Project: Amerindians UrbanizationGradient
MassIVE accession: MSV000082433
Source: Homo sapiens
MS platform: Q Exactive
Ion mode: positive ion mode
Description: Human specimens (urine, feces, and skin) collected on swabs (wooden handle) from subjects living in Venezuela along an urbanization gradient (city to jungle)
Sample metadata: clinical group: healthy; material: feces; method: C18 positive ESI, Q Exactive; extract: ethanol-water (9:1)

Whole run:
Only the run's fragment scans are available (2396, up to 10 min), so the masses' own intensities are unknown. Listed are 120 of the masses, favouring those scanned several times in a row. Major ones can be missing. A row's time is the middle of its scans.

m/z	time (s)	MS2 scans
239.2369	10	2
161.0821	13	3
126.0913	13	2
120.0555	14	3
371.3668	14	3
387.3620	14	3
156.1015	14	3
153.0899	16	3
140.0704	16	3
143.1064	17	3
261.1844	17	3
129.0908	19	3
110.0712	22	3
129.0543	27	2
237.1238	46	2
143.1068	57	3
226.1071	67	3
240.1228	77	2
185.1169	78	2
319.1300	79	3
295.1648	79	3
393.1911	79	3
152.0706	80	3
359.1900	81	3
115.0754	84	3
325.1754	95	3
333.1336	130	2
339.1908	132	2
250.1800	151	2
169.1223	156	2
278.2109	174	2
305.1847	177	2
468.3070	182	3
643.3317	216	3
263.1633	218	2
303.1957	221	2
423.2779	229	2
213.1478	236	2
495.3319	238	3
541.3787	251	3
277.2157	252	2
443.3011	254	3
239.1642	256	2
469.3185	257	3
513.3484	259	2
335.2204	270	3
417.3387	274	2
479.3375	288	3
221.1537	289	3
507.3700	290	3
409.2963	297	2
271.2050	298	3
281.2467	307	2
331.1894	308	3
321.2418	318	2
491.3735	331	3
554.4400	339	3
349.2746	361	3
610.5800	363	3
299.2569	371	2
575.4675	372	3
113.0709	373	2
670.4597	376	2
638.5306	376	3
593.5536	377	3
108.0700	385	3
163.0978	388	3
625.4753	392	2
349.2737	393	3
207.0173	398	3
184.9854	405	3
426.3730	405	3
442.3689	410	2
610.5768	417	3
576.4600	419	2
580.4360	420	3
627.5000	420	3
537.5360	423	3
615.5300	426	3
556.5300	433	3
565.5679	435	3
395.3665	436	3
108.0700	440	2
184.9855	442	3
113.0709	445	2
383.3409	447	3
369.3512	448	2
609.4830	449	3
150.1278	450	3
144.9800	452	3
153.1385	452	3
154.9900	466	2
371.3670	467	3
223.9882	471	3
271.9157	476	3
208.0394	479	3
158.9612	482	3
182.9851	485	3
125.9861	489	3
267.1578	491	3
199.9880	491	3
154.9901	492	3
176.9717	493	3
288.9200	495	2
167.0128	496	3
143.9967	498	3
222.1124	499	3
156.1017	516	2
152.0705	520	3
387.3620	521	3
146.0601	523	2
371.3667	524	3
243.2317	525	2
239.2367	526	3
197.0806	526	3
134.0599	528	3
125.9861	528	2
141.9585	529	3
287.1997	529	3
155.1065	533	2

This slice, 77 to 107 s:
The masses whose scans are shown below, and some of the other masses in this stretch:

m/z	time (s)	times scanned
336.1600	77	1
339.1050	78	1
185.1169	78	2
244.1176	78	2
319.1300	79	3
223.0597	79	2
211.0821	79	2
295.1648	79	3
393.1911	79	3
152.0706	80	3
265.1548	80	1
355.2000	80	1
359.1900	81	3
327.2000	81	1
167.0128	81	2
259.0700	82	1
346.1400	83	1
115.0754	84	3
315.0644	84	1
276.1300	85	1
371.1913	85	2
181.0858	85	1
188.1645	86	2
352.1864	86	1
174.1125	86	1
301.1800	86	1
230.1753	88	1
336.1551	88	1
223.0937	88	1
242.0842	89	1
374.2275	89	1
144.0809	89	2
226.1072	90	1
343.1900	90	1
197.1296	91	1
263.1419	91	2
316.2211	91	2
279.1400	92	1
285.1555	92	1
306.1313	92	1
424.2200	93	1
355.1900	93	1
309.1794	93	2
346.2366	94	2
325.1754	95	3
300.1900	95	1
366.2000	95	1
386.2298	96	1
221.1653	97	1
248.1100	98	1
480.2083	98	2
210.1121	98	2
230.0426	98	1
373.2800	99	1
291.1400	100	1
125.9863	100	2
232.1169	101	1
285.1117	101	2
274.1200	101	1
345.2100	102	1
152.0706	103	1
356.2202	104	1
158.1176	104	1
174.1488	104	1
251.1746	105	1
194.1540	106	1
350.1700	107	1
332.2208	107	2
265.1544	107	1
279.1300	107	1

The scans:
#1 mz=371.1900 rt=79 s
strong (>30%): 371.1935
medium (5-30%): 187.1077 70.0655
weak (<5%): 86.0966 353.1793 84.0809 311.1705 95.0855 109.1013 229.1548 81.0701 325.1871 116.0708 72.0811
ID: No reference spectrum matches. Candidate ion formulas, none certain: C16H27N4O6+, score 0.18. Precursor loses H2O to 353.1793, C2H4O2 to 311.1705. Low-mass fragments fit 116.0708 C5H10NO2+, 109.1013 C8H13+, 95.0855 C7H11+, 86.0966 C5H12N+, 84.0809 C5H10N+, 81.0701 C6H9+, 72.0811 C4H10N+, 70.0655 C4H8N+. Often a marker: 86.0966 (leucine or isoleucine immonium), 84.0809 (lysine or pipecolate immonium), 70.0655 (proline immonium); isomers are possible.

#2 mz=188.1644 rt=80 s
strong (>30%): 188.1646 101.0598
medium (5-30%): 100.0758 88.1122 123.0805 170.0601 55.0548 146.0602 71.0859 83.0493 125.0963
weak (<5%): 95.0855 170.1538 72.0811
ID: Likely formula C10H21NO2 ([M+H]+, ion C10H22NO2+).
Peaks:
- 55.0548 C4H7+
- 71.0859 C5H11+
- 72.0811 C4H10N+
- 83.0493 C5H7O+
- 88.1122 C5H14N+
- 95.0855 C7H11+
- 100.0758 C5H10NO+ (C5H12O lost)
- 101.0598 C5H9O2+ (C5H13N lost)
- 125.0963 C8H13O+
- 170.1538 C10H20NO+ (H2O lost)
- 188.1646 precursor

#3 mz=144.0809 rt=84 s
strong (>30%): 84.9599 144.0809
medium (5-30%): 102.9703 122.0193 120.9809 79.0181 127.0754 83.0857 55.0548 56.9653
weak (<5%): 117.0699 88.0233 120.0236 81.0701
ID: Best ion formula, uncertain: C10H10N+. Much of the strong signal is not assigned to this ion.

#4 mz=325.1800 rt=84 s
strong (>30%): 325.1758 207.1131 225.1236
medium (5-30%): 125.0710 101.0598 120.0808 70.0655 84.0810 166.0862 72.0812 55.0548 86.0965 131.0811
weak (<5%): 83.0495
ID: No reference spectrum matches. Candidate ion formulas, none certain: C13H29N2O5S+, score 0.47. Low-mass fragments fit 131.0811 C5H11N2O2+, 120.0808 C8H10N+, 86.0965 C5H12N+, 84.0810 C5H10N+, 72.0812 C4H10N+, 70.0655 C4H8N+, 55.0548 C4H7+. Often a marker: 120.0808 (phenylalanine immonium), 86.0965 (leucine or isoleucine immonium), 84.0810 (lysine or pipecolate immonium); isomers are possible.

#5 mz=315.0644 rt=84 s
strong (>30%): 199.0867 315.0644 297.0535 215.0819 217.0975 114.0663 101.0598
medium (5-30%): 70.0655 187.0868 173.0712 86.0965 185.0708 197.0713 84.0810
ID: Best ion formula, uncertain: C12H15N2O6S+.
Peaks:
- 70.0655 C4H8N+
- 84.0810 C5H10N+
- 101.0598 C5H9O2+
- 173.0712 C10H9N2O+
- 185.0708 C11H9N2O+
- 187.0868 C11H11N2O+
- 215.0819 C12H11N2O2+
- 217.0975 C12H13N2O2+ (H2O4S lost)
- 297.0535 C12H13N2O5S+ (H2O lost)
- 315.0644 precursor

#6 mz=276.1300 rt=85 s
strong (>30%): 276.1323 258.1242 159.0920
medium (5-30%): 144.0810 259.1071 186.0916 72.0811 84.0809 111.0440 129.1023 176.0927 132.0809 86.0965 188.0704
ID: Best ion formula, uncertain: C12H19N3NaO3+. This ion alone may not settle the call.
Peaks:
- 72.0811 C4H10N+
- 84.0809 C5H10N+
- 86.0965 C5H12N+
- 111.0440 C6H7O2+
- 129.1023 C6H13N2O+
- 132.0809 C9H10N+
- 144.0810 C10H10N+
- 159.0920 C10H11N2+
- 186.0916 C12H12NO+
- 188.0704 C11H10NO2+
- 259.1071 C12H16N2NaO3+ (NH3 lost)
- 276.1323 precursor

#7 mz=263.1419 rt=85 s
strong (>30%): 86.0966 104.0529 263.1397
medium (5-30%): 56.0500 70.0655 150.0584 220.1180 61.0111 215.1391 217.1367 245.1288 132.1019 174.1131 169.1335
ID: Likely formula C11H22N2O3S ([M+H]+, ion C11H23N2O3S+). Likely class: Carboxylic acids and derivatives. This scan alone may not settle the call.
Peaks:
- 56.0500 C3H6N+
- 61.0111 C2H5S+
- 70.0655 C4H8N+
- 86.0966 C5H12N+
- 104.0529 C4H10NS+
- 132.1019 C6H14NO2+
- 150.0584 C5H12NO2S+
- 169.1335 C9H17N2O+ (C2H6O2S lost)
- 174.1131 C8H16NO3+ (C3H7NS lost)
- 215.1391 C10H19N2O3+ (CH4S lost)
- 217.1367 C10H21N2OS+ (CH2O2 lost)
- 263.1397 precursor

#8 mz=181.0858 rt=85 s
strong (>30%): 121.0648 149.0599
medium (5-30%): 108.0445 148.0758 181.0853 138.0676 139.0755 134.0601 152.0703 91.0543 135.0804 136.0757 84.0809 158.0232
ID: Likely formula C10H12O3 ([M+H]+, ion C10H13O3+).
Peaks:
- 91.0543 C7H7+ (C3H6O3 lost)
- 121.0648 C8H9O+ (C2H4O2 lost)
- 135.0804 C9H11O+ (CH2O2 lost)
- 138.0676 C8H10O2+•
- 139.0755 C8H11O2+ (C2H2O lost)
- 149.0599 C9H9O2+ (CH4O lost)
- 181.0853 precursor

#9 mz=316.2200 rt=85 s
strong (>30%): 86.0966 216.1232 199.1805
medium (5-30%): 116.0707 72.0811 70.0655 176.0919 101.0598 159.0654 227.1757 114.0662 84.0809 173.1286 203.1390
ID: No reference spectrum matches. No confident formula. Low-mass fragments fit 116.0707 C5H10NO2+, 86.0966 C5H12N+, 84.0809 C5H10N+, 72.0811 C4H10N+, 70.0655 C4H8N+. Often a marker: 86.0966 (leucine or isoleucine immonium); isomers are possible.

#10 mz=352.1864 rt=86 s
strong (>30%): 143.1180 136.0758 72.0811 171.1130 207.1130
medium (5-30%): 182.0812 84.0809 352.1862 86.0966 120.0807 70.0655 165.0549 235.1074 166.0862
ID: [M+H]+ of C17H25N3O5; a weak lead is Val-Ala-Tyr, CC(NC(=O)C(N)C(C)C)C(=O)NC(Cc1ccc(O)cc1)C(=O)O or something close to it.
Peaks:
- 70.0655 C4H8N+
- 72.0811 C4H10N+
- 84.0809 C5H10N+
- 86.0966 C5H12N+
- 120.0807 C8H10N+
- 136.0758 C8H10NO+
- 143.1180 C7H15N2O+
- 165.0549 C9H9O3+
- 166.0862 C9H12NO2+
- 171.1130 C8H15N2O2+
- 182.0812 C9H12NO3+
- 207.1130 C11H15N2O2+
- 235.1074 C12H15N2O3+
- 352.1862 precursor
Candidates for C17H25N3O5 [M+H]+, with the chance of each:
- Val-Ala-Tyr, CC(NC(=O)C(N)C(C)C)C(=O)NC(Cc1ccc(O)cc1)C(=O)O, p=0.36
- Ala-Val-Tyr, CC(N)C(=O)NC(C(=O)NC(Cc1ccc(O)cc1)C(=O)O)C(C)C, p=0.03
- not listed, p=0.61

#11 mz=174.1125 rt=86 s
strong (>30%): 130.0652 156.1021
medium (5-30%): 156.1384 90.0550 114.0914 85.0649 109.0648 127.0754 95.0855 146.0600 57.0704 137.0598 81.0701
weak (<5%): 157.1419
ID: Likely formula C8H15NO3 ([M+H]+, ion C8H16NO3+). Much of the strong signal is not assigned to this ion.

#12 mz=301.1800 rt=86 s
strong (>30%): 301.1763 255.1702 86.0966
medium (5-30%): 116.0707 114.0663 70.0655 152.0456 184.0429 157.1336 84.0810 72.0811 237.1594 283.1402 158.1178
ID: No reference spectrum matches. No confident formula. Low-mass fragments fit 86.0966 C5H12N+, 84.0810 C5H10N+, 72.0811 C4H10N+, 70.0655 C4H8N+. Often a marker: 86.0966 (leucine or isoleucine immonium), 84.0810 (lysine or pipecolate immonium), 70.0655 (proline immonium); isomers are possible.

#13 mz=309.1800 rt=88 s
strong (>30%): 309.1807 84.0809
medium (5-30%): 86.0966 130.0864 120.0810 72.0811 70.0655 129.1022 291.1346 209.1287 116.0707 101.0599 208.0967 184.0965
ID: Best ion formula, uncertain: C16H25N2O4+. This scan alone may not settle the call.
Peaks:
- 70.0655 C4H8N+
- 72.0811 C4H10N+
- 84.0809 C5H10N+
- 86.0966 C5H12N+
- 101.0599 C5H9O2+
- 116.0707 C5H10NO2+
- 120.0810 C8H10N+
- 129.1022 C6H13N2O+
- 130.0864 C6H12NO2+
- 184.0965 C9H14NO3+
- 208.0967 C11H14NO3+
- 209.1287 C11H17N2O2+
- 309.1807 precursor

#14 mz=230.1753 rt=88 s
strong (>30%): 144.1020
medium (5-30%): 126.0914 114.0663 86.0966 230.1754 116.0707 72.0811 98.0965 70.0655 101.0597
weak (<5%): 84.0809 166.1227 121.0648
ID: Likely formula C12H23NO3 ([M+H]+, ion C12H24NO3+).
Peaks:
- 70.0655 C4H8N+
- 72.0811 C4H10N+
- 84.0809 C5H10N+
- 86.0966 C5H12N+
- 98.0965 C6H12N+
- 101.0597 C5H9O2+
- 116.0707 C5H10NO2+
- 121.0648 C8H9O+
- 126.0914 C7H12NO+
- 144.1020 C7H14NO2+ (C5H10O lost)
- 166.1227 C10H16NO+
- 230.1754 precursor

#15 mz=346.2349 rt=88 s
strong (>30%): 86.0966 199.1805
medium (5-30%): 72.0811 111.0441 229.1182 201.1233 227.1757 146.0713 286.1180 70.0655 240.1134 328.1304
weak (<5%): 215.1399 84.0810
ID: [M+H]+ of C16H31N3O5; a weak lead is Leu-Thr-Ile, CCC(C)C(NC(=O)C(NC(=O)C(N)CC(C)C)C(C)O)C(=O)O or something close to it. Likely class: Polypeptides.
Peaks:
- 70.0655 C4H8N+
- 72.0811 C4H10N+
- 84.0810 C5H10N+
- 86.0966 C5H12N+
- 111.0441 C6H7O2+
- 146.0713 C8H8N3+
- 199.1805 C11H23N2O+
- 201.1233 C9H17N2O3+
- 215.1399 C10H19N2O3+
- 227.1757 C12H23N2O2+
- 229.1182 C10H17N2O4+

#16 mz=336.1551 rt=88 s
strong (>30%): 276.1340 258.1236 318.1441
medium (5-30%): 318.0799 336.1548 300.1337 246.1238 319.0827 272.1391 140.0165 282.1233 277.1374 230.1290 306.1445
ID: Likely formula C16H21N3O5 ([M+H]+, ion C16H22N3O5+).
Peaks:
- 230.1290 C13H16N3O+
- 246.1238 C13H16N3O2+ (C3H6O3 lost)
- 258.1236 C14H16N3O2+ (C2H6O3 lost)
- 272.1391 C15H18N3O2+ (CH2O2 + H2O lost)
- 276.1340 C14H18N3O3+ (C2H4O2 lost)
- 282.1233 C16H16N3O2+ (3 H2O lost)
- 300.1337 C16H18N3O3+ (2 H2O lost)
- 306.1445 C15H20N3O4+ (CH2O lost)
- 318.1441 C16H20N3O4+ (H2O lost)
- 336.1548 precursor

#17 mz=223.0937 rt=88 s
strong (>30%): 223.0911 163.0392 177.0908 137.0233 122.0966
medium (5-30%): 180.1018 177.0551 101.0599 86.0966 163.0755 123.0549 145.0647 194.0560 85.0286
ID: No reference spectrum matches. No confident formula. Low-mass fragments fit 86.0966 C5H12N+, 85.0286 C4H5O2+. Often a marker: 86.0966 (leucine or isoleucine immonium); isomers are possible.

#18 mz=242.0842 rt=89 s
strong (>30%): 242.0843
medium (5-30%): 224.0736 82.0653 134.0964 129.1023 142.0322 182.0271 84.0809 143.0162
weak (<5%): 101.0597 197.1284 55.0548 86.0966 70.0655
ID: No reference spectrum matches. Candidate ion formulas, none certain: C11H16NO3S+, score 0.83. The first would be C11H15NO3S as [M+H]+. If C11H16NO3S+: assigned ions: 224.0736 C11H14NO2S+, 182.0271 C8H8NO2S+, 143.0162 C6H7O2S+, 142.0322 C6H8NOS+, 134.0964 C9H12N+, 101.0597 C5H9O2+, 86.0966 C5H12N+, 84.0809 C5H10N+, 82.0653 C5H8N+, 70.0655 C4H8N+, 55.0548 C4H7+. Precursor loses H2O to 224.0736.

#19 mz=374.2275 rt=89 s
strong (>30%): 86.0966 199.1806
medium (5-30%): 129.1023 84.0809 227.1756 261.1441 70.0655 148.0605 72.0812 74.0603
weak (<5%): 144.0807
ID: [M+H]+ of C17H31N3O6; a weak lead is Ile-Ile-Glu, CCC(C)C(N)C(=O)NC(C(=O)NC(CCC(=O)O)C(=O)O)C(C)CC or something close to it.
Peaks:
- 70.0655 C4H8N+
- 72.0812 C4H10N+
- 74.0603 C3H8NO+
- 84.0809 C5H10N+
- 86.0966 C5H12N+
- 129.1023 C6H13N2O+
- 144.0807 C10H10N+
- 148.0605 C5H10NO4+
- 199.1806 C11H23N2O+
- 227.1756 C12H23N2O2+
- 261.1441 C11H21N2O5+
Candidates for C17H31N3O6 [M+H]+, with the chance of each:
- Ile-Ile-Glu, CCC(C)C(N)C(=O)NC(C(=O)NC(CCC(=O)O)C(=O)O)C(C)CC, p=0.16
- Leu-Leu-Glu, CC(C)CC(N)C(=O)NC(CC(C)C)C(=O)NC(CCC(=O)O)C(=O)O, p=0.10
- Ile-Leu-Glu, CCC(C)C(N)C(=O)NC(CC(C)C)C(=O)NC(CCC(=O)O)C(=O)O, p=0.07
- Leu-Ile-Glu, CCC(C)C(NC(=O)C(N)CC(C)C)C(=O)NC(CCC(=O)O)C(=O)O, p=0.05
- not listed, p=0.62

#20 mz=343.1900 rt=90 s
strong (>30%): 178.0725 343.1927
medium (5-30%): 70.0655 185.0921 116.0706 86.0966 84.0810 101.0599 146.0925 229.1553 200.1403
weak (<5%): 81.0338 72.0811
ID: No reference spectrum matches. No confident formula. Low-mass fragments fit 116.0706 C5H10NO2+, 86.0966 C5H12N+, 84.0810 C5H10N+, 70.0655 C4H8N+. Often a marker: 70.0655 (proline immonium); isomers are possible.

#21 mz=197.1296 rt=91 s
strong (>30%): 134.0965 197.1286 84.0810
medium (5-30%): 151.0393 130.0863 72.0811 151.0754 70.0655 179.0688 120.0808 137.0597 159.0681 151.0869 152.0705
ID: Likely formula C10H16N2O2 ([M+H]+, ion C10H17N2O2+).
Peaks:
- 70.0655 C4H8N+
- 72.0811 C4H10N+
- 84.0810 C5H10N+
- 120.0808 C8H10N+ (C2H7NO2 lost)
- 130.0863 C6H12NO2+ (C4H5N lost)
- 134.0965 C9H12N+ (CH5NO2 lost)
- 137.0597 C8H9O2+ (C2H8N2 lost)
- 151.0754 C9H11O2+ (CH6N2 lost)
- 151.0869 C8H11N2O+ (C2H6O lost)
- 152.0705 C8H10NO2+ (C2H7N lost)
- 197.1286 precursor
Candidates for C10H16N2O2 [M+H]+, with the chance of each:
- alpha-Amino-1H-pyrrole-1-hexanoic acid, NC(CCCCn1cccc1)C(=O)O, p=0.43
- Amyclenomycin, NC1C=CC(CCC(N)C(=O)O)C=C1, p=0.04
- not listed, p=0.53

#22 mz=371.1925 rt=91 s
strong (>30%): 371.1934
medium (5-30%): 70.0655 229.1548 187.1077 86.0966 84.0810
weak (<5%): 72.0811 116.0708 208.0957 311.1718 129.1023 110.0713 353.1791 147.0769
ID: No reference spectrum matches. Candidate ion formulas, none certain: C16H27N4O6+, score 0.32. Precursor loses C2H4O2 to 311.1718. Low-mass fragments fit 116.0708 C5H10NO2+, 86.0966 C5H12N+, 84.0810 C5H10N+, 72.0811 C4H10N+, 70.0655 C4H8N+. Often a marker: 86.0966 (leucine or isoleucine immonium), 84.0810 (lysine or pipecolate immonium), 70.0655 (proline immonium); isomers are possible.

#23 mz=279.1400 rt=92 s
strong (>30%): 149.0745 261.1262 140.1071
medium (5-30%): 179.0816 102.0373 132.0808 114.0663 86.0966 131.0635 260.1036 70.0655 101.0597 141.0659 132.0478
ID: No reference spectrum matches. No confident formula. Low-mass fragments fit 70.0655 C4H8N+.

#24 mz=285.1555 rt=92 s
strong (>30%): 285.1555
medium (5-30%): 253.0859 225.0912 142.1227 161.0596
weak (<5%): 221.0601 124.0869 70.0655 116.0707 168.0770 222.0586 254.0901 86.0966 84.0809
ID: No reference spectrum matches. No confident formula. Low-mass fragments fit 116.0707 C5H10NO2+, 86.0966 C5H12N+, 84.0809 C5H10N+, 70.0655 C4H8N+.

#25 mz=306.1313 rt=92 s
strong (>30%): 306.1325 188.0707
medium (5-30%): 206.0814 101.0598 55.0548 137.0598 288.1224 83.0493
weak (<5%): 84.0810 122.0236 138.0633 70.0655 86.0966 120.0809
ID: Best ion formula, uncertain: C16H20NO5+.
Peaks:
- 55.0548 C4H7+
- 70.0655 C4H8N+
- 83.0493 C5H7O+
- 84.0810 C5H10N+
- 86.0966 C5H12N+
- 101.0598 C5H9O2+
- 120.0809 C8H10N+
- 122.0236 C6H4NO2+
- 137.0598 C8H9O2+
- 188.0707 C11H10NO2+
- 206.0814 C11H12NO3+
- 288.1224 C16H18NO4+ (H2O lost)
- 306.1325 precursor

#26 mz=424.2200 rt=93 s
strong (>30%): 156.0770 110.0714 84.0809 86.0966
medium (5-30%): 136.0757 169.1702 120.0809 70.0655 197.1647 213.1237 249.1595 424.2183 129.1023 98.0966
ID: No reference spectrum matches. No confident formula. Low-mass fragments fit 169.1702 C10H21N2+, 120.0809 C8H10N+, 98.0966 C6H12N+, 86.0966 C5H12N+, 84.0809 C5H10N+, 70.0655 C4H8N+. Often a marker: 120.0809 (phenylalanine immonium), 86.0966 (leucine or isoleucine immonium), 84.0809 (lysine or pipecolate immonium); isomers are possible.

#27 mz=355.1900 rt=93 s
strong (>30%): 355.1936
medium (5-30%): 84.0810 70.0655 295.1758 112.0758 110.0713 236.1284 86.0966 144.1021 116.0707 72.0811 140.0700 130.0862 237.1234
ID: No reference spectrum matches. No confident formula. Low-mass fragments fit 116.0707 C5H10NO2+, 86.0966 C5H12N+, 84.0810 C5H10N+, 72.0811 C4H10N+, 70.0655 C4H8N+. Often a marker: 86.0966 (leucine or isoleucine immonium), 84.0810 (lysine or pipecolate immonium), 70.0655 (proline immonium); isomers are possible.

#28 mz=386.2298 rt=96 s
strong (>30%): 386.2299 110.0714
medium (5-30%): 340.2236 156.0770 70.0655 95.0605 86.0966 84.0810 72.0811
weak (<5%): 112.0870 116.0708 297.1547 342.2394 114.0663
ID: Best ion formula, uncertain: C18H32N3O6+. Likely class: Carboxylic acids and derivatives.
Peaks:
- 70.0655 C4H8N+
- 72.0811 C4H10N+
- 84.0810 C5H10N+
- 86.0966 C5H12N+
- 95.0605 C5H7N2+
- 110.0714 C5H8N3+
- 112.0870 C5H10N3+
- 114.0663 C4H8N3O+
- 116.0708 C5H10NO2+
- 156.0770 C6H10N3O2+
- 340.2236 C17H30N3O4+ (CH2O2 lost)
- 342.2394 C17H32N3O4+ (CO2 lost)
- 386.2299 precursor

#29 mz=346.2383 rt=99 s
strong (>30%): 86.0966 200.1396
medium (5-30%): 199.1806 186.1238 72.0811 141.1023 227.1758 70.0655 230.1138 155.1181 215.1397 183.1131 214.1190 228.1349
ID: Best ion formula, uncertain: C21H32NO3+.
Peaks:
- 70.0655 C4H8N+
- 72.0811 C4H10N+
- 86.0966 C5H12N+

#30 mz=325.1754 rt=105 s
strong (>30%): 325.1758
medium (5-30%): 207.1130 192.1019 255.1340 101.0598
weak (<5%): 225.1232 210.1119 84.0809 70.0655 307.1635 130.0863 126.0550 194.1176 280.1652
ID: Best ion formula, uncertain: C16H25N2O5+. This scan alone may not settle the call.
Peaks:
- 70.0655 C4H8N+
- 84.0809 C5H10N+
- 101.0598 C5H9O2+
- 126.0550 C6H8NO2+
- 130.0863 C6H12NO2+
- 192.1019 C11H14NO2+
- 194.1176 C11H16NO2+
- 207.1130 C11H15N2O2+
- 210.1119 C11H16NO3+
- 225.1232 C11H17N2O3+
- 255.1340 C12H19N2O4+ (C4H6O lost)
- 307.1635 C16H23N2O4+ (H2O lost)
- 325.1758 precursor

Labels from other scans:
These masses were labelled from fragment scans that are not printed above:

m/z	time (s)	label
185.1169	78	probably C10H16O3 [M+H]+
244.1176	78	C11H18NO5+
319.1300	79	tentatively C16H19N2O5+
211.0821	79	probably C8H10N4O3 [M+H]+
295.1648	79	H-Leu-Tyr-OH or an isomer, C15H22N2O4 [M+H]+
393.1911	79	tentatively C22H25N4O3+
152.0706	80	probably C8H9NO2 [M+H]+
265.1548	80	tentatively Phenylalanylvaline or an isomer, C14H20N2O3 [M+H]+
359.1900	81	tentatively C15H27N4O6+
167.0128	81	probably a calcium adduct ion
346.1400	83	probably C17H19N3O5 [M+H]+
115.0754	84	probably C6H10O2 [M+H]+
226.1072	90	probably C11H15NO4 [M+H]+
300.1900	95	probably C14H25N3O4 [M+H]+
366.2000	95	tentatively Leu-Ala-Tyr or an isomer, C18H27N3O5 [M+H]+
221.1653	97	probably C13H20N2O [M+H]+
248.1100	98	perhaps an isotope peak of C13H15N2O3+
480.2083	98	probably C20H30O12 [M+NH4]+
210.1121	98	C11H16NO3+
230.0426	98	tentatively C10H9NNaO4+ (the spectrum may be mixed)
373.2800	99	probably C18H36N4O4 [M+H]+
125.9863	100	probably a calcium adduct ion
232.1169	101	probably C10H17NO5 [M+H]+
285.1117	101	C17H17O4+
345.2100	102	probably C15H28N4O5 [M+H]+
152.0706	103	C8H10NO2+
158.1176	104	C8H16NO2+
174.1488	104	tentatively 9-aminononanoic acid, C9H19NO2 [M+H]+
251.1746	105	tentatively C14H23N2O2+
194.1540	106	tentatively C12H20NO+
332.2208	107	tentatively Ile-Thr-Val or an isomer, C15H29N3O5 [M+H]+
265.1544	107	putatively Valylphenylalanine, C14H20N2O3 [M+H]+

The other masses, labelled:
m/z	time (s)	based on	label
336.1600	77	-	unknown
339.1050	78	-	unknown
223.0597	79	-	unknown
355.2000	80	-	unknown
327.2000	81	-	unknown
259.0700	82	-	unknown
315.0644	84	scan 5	tentatively C12H15N2O6S+
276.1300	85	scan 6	tentatively C12H19N3NaO3+
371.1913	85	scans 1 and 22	unknown
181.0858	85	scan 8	probably C10H12O3 [M+H]+
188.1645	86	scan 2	probably C10H21NO2 [M+H]+
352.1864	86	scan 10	tentatively Val-Ala-Tyr or an isomer, C17H25N3O5 [M+H]+
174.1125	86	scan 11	probably C8H15NO3 [M+H]+ (the spectrum may be mixed)
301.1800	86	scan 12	unknown
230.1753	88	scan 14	probably C12H23NO3 [M+H]+
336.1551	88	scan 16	probably C16H21N3O5 [M+H]+
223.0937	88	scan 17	unknown
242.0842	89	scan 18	unknown
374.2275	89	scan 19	tentatively Ile-Ile-Glu or an isomer, C17H31N3O6 [M+H]+
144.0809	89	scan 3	tentatively C10H10N+ (the spectrum may be mixed)
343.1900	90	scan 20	unknown
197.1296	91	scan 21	probably C10H16N2O2 [M+H]+
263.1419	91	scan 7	probably C11H22N2O3S [M+H]+
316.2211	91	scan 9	unknown
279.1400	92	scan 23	unknown
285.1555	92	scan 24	unknown
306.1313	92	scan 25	tentatively C16H20NO5+
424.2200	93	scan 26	unknown
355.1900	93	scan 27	unknown
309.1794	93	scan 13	tentatively C16H25N2O4+
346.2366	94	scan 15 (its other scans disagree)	tentatively Leu-Thr-Ile or an isomer, C16H31N3O5 [M+H]+
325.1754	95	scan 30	tentatively C16H25N2O5+
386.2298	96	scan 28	tentatively C18H32N3O6+
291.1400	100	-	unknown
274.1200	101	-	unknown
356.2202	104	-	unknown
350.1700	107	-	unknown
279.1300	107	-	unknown